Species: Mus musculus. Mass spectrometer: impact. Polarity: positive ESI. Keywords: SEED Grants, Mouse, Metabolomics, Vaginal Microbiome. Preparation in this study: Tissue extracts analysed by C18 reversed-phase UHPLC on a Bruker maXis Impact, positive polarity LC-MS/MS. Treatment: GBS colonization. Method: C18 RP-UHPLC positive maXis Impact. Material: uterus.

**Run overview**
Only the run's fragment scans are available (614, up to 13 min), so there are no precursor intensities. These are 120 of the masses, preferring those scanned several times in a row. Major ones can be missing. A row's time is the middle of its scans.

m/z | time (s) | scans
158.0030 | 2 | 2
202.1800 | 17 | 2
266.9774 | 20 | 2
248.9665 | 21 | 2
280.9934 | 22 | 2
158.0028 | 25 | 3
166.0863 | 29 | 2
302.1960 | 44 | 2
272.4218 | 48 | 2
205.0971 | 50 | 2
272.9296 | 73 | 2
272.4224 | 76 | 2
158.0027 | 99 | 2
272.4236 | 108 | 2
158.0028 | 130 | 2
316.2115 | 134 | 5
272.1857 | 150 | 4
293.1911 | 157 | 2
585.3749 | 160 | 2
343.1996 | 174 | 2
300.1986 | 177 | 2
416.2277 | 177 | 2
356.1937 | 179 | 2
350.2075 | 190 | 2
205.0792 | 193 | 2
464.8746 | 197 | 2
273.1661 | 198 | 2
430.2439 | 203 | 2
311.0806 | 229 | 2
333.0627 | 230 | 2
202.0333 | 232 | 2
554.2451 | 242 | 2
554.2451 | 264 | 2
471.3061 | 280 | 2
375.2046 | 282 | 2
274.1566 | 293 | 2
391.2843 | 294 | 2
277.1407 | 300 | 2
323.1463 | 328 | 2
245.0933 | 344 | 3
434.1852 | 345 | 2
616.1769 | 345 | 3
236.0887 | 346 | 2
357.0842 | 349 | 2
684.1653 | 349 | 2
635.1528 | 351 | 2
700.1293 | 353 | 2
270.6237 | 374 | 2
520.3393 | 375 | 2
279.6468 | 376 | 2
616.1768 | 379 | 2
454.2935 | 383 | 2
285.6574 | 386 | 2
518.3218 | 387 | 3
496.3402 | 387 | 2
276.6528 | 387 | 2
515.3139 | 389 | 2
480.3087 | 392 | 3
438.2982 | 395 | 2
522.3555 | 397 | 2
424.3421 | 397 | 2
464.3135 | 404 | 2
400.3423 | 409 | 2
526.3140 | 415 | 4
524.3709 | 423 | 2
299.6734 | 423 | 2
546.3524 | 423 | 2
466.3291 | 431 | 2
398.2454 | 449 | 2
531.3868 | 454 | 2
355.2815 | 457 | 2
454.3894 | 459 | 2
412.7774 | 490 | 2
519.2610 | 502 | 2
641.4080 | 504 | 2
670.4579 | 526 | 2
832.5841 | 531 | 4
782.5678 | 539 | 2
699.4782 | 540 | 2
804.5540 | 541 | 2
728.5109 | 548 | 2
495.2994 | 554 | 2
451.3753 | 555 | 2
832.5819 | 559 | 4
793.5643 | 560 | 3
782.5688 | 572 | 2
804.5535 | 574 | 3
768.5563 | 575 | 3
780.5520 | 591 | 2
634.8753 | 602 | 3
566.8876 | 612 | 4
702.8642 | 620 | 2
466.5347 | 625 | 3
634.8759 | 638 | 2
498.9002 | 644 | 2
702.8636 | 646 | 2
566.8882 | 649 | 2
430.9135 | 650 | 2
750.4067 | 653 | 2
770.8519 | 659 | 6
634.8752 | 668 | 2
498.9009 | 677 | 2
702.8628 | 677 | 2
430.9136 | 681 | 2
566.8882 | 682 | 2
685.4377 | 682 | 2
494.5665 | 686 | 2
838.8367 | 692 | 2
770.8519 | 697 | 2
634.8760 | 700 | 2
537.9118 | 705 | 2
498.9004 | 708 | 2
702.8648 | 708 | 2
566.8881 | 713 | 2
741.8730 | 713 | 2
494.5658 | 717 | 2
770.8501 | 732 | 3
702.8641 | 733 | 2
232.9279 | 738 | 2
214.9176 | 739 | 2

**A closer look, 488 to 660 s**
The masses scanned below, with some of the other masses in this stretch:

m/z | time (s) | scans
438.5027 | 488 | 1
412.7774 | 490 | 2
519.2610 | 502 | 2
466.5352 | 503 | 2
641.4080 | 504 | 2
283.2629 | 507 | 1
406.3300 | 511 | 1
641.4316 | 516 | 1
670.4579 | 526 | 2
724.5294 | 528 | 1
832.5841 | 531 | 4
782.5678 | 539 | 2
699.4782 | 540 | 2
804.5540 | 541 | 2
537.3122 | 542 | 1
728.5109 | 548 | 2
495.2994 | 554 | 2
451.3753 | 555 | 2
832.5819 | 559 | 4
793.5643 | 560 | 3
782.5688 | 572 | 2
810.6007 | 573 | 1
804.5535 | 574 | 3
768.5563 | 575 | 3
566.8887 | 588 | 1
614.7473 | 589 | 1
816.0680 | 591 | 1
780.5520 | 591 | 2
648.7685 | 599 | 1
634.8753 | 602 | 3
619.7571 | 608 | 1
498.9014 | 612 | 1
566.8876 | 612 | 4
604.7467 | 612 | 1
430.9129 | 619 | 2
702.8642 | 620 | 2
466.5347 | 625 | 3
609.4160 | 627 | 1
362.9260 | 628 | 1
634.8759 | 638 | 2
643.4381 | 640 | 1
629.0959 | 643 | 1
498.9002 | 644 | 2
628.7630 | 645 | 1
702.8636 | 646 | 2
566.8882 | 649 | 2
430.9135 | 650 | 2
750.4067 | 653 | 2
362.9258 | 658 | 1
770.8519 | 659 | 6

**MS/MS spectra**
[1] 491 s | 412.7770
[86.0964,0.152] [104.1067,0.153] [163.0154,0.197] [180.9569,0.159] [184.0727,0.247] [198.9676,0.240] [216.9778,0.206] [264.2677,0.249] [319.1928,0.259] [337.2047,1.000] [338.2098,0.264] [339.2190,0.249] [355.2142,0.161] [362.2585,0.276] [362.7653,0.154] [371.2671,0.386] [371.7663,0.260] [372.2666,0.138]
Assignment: No confident formula. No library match.

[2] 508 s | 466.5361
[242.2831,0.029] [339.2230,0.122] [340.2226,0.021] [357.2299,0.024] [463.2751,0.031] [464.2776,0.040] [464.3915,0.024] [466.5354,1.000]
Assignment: Ion formula probably C32H68N+. This scan alone may not settle the call.

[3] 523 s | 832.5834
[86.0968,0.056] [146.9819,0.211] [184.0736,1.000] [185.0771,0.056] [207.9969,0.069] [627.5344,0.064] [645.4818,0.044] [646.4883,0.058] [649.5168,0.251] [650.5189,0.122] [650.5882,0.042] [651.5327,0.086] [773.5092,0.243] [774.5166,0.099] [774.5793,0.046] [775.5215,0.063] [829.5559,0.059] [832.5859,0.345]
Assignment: Ion formula probably C46H84NNaO8P+. Estimated probability 0.61. Likely class: Glycerophospholipids.
Peak assignments: m/z 86.0968 C5H12N+; m/z 146.9819 C2H5NaO4P+; m/z 650.5882 C44H76NO2+; m/z 773.5092 C43H75NaO8P+; m/z 832.5859 C46H84NNaO8P+ (precursor)

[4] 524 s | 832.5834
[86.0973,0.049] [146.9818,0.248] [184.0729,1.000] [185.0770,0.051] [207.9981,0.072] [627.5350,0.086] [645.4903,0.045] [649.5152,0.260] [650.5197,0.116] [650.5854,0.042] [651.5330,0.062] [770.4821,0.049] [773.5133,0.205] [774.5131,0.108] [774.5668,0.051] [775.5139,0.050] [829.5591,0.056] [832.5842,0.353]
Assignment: Ion formula probably C46H84NNaO8P+. Estimated probability 0.61. Likely class: Glycerophospholipids.
Peak assignments: m/z 86.0973 C5H12N+; m/z 146.9818 C2H5NaO4P+; m/z 207.9981 C3H8NNaO6P+; m/z 645.4903 C43H65O4+; m/z 832.5842 C46H84NNaO8P+ (precursor)

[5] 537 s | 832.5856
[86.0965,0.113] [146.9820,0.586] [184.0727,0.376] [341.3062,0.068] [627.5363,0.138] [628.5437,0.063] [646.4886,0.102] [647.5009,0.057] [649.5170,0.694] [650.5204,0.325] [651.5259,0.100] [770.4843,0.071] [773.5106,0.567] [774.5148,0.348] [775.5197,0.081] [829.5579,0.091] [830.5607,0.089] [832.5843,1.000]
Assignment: Ion formula probably C46H84NNaO8P+. Estimated probability 0.61. Likely class: Glycerophospholipids.
Peak assignments: m/z 86.0965 C5H12N+; m/z 146.9820 C2H5NaO4P+; m/z 341.3062 C21H41O3+; m/z 627.5363 C41H71O4+; m/z 773.5106 C43H75NaO8P+; m/z 774.5148 C43H76NaO8P+•; m/z 832.5843 C46H84NNaO8P+ (precursor)

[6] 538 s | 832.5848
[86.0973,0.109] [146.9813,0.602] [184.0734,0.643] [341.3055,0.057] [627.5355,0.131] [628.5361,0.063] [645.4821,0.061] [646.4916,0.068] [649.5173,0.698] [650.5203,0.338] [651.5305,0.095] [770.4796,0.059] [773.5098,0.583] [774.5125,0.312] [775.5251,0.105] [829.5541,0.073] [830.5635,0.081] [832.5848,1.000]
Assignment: Ion formula probably C46H84NNaO8P+. Estimated probability 0.61. Likely class: Glycerophospholipids.
Peak assignments: m/z 86.0973 C5H12N+; m/z 146.9813 C2H5NaO4P+; m/z 341.3055 C21H41O3+; m/z 627.5355 C41H71O4+; m/z 773.5098 C43H75NaO8P+; m/z 775.5251 C43H77NaO8P+; m/z 832.5848 C46H84NNaO8P+ (precursor)

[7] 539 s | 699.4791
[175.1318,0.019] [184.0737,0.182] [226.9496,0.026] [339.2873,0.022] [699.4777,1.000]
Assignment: Tentatively the lipid PC 30:4 (C38H68NO8P, [M+H]+). What was isolated is the M+1 isotope of that ion. Estimated probability 0.61.

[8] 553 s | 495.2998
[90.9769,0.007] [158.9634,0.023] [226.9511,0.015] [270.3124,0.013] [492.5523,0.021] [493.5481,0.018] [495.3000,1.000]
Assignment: Ion formula C29H45NaO3P+; adduct and structure open. Another ion of the same compound would help confirm this.

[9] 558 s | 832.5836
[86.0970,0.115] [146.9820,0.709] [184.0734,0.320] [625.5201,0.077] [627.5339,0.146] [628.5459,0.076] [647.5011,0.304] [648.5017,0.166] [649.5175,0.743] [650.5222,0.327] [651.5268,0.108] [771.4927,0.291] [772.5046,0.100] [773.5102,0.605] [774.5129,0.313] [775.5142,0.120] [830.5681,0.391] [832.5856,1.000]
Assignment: Likely the lipid PC 40:7 (C48H82NO8P, [M+H]+). This scan alone may not settle the call. Estimated probability 0.80.
Peak assignments: m/z 86.0970 C5H12N+; m/z 184.0734 C5H15NO4P+; m/z 625.5201 C41H69O4+; m/z 627.5339 C41H71O4+; m/z 628.5459 C44H70NO+; m/z 647.5011 C36H72O7P+; m/z 772.5046 C45H73O8P+•; m/z 773.5102 C45H74O8P+; m/z 832.5856 C48H83NO8P+ (precursor)

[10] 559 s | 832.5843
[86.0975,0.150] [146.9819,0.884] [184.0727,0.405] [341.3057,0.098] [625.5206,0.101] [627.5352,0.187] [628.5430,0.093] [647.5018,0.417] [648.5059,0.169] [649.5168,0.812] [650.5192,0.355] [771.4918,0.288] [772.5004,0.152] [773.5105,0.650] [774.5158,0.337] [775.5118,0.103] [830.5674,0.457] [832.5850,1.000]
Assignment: Ion formula probably C48H83NO8P+. This scan alone may not settle the call. Estimated probability 0.89.
Peak assignments: m/z 86.0975 C5H12N+; m/z 184.0727 C5H15NO4P+; m/z 341.3057 C21H41O3+; m/z 625.5206 C41H69O4+; m/z 627.5352 C41H71O4+; m/z 773.5105 C45H74O8P+; m/z 832.5850 C48H83NO8P+ (precursor)

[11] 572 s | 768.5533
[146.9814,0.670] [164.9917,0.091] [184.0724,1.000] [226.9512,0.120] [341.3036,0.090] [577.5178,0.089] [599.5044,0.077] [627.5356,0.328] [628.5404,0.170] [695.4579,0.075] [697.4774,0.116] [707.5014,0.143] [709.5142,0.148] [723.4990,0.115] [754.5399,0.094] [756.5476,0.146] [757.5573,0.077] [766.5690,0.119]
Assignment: Ion formula C43H79NO8P+; adduct and structure open. Estimated probability 0.91. Likely class: Glycerophospholipids. This scan alone may not settle the call.
Peak assignments: m/z 577.5178 C37H69O4+; m/z 599.5044 C39H67O4+; m/z 627.5356 C41H71O4+; m/z 628.5404 C41H72O4+•; m/z 707.5014 C41H72O7P+; m/z 723.4990 C41H72O8P+; m/z 754.5399 C42H77NO8P+

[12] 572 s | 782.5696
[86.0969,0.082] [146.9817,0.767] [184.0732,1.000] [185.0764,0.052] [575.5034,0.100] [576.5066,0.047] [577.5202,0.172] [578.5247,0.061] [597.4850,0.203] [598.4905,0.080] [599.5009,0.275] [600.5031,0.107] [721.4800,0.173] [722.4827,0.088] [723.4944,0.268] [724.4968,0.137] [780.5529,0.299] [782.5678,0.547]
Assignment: Ion formula probably C42H82NNaO8P+. Estimated probability 0.86. Likely class: Glycerophospholipids.
Peak assignments: m/z 86.0969 C5H12N+; m/z 146.9817 C2H5NaO4P+; m/z 577.5202 C37H69O4+; m/z 599.5009 C37H68NaO4+; m/z 723.4944 C39H73NaO8P+; m/z 782.5678 C42H82NNaO8P+ (precursor)

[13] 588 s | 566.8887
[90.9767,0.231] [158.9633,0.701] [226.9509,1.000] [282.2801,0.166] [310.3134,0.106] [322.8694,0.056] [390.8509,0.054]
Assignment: Reads as salt cluster ion. Estimated probability 0.82.

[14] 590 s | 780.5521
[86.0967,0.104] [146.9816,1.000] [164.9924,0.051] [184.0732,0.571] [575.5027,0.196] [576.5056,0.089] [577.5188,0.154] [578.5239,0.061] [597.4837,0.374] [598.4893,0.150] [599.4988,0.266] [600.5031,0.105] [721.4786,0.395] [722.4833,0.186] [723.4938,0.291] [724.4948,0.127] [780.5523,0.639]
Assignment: Tentatively the lipid PC 34:2 (C42H80NO8P, [M+Na]+). Estimated probability 0.51.
Peak assignments: m/z 86.0967 C5H12N+; m/z 146.9816 C2H5NaO4P+; m/z 164.9924 C2H7NaO5P+; m/z 721.4786 C39H71NaO8P+; m/z 723.4938 C39H73NaO8P+; m/z 780.5523 C42H80NNaO8P+ (precursor)

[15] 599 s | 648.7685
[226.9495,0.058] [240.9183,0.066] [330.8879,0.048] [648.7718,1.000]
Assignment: Reads as inorganic or metal-containing ion. This scan alone may not settle the call. Estimated probability 0.78.

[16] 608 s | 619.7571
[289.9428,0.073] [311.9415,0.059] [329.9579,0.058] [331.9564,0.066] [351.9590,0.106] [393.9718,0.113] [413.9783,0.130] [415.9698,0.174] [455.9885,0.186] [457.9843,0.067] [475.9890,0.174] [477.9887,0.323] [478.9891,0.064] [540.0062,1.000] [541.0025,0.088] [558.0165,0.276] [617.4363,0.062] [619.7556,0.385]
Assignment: Reads as inorganic or metal-containing ion. Estimated probability 0.80.

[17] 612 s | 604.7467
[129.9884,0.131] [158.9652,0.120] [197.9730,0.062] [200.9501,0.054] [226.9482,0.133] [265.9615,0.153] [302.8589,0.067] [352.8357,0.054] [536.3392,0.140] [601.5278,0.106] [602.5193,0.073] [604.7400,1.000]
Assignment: Reads as inorganic or metal-containing ion. Estimated probability 0.65.

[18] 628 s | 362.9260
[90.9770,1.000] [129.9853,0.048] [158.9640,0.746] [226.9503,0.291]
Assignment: Reads as salt cluster ion. Estimated probability 0.80.

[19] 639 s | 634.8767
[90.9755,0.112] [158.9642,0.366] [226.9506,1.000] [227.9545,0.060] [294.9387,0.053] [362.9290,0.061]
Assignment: Reads as salt cluster ion. Estimated probability 0.80.

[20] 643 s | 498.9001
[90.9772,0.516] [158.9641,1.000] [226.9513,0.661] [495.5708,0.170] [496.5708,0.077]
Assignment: Reads as salt cluster ion. Estimated probability 0.96.

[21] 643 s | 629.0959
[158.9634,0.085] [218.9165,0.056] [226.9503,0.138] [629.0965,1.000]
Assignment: Reads as inorganic or metal-containing ion. Estimated probability 0.80.

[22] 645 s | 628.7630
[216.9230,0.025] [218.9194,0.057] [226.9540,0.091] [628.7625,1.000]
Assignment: Reads as inorganic or metal-containing ion. Estimated probability 0.80.

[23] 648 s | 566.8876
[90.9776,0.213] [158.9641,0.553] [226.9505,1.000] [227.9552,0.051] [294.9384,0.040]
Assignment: Reads as salt cluster ion. Estimated probability 0.80.

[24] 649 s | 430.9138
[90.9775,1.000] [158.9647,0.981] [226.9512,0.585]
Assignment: Reads as salt cluster ion. Estimated probability 0.84.

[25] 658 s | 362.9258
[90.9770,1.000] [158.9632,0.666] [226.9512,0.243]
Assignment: Reads as salt cluster ion. Estimated probability 0.80.

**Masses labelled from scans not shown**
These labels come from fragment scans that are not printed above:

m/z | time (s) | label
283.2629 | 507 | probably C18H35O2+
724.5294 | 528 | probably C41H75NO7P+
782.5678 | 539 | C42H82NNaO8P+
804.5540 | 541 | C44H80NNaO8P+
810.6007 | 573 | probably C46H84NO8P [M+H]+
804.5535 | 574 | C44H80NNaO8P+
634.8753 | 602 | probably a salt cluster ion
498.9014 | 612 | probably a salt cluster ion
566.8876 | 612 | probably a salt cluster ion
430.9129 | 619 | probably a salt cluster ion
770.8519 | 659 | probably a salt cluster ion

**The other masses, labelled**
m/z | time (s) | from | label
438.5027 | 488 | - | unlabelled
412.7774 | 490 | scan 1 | unlabelled
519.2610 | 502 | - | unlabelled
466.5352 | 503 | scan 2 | tentatively C32H68N+
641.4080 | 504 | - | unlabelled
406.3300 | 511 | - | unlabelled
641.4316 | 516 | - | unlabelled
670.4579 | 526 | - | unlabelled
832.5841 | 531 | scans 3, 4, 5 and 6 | tentatively C46H84NNaO8P+
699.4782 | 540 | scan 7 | perhaps an isotope peak of C38H69NO8P+
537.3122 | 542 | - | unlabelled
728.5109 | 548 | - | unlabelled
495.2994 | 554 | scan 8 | probably C29H45NaO3P+
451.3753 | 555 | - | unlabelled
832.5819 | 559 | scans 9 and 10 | likely PC 40:7, C48H82NO8P [M+H]+
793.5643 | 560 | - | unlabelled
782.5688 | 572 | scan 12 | tentatively C42H82NNaO8P+
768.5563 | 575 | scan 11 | probably C43H79NO8P+
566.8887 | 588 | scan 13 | probably a salt cluster ion
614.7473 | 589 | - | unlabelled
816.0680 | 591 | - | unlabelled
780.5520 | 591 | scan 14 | tentatively PC 34:2, C42H80NO8P [M+Na]+
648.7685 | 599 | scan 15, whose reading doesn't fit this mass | unlabelled
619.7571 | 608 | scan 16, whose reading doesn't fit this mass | unlabelled
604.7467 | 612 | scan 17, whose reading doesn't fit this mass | unlabelled
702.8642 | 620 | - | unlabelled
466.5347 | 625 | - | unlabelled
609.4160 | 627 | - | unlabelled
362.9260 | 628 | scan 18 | probably a salt cluster ion
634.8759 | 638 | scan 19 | probably a salt cluster ion
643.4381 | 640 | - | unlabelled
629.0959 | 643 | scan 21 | probably an inorganic or metal-containing ion
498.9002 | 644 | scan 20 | probably a salt cluster ion
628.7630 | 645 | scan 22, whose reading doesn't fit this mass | unlabelled
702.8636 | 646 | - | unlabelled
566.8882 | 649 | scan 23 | probably a salt cluster ion
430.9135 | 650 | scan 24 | probably a salt cluster ion
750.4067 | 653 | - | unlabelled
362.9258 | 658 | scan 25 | probably a salt cluster ion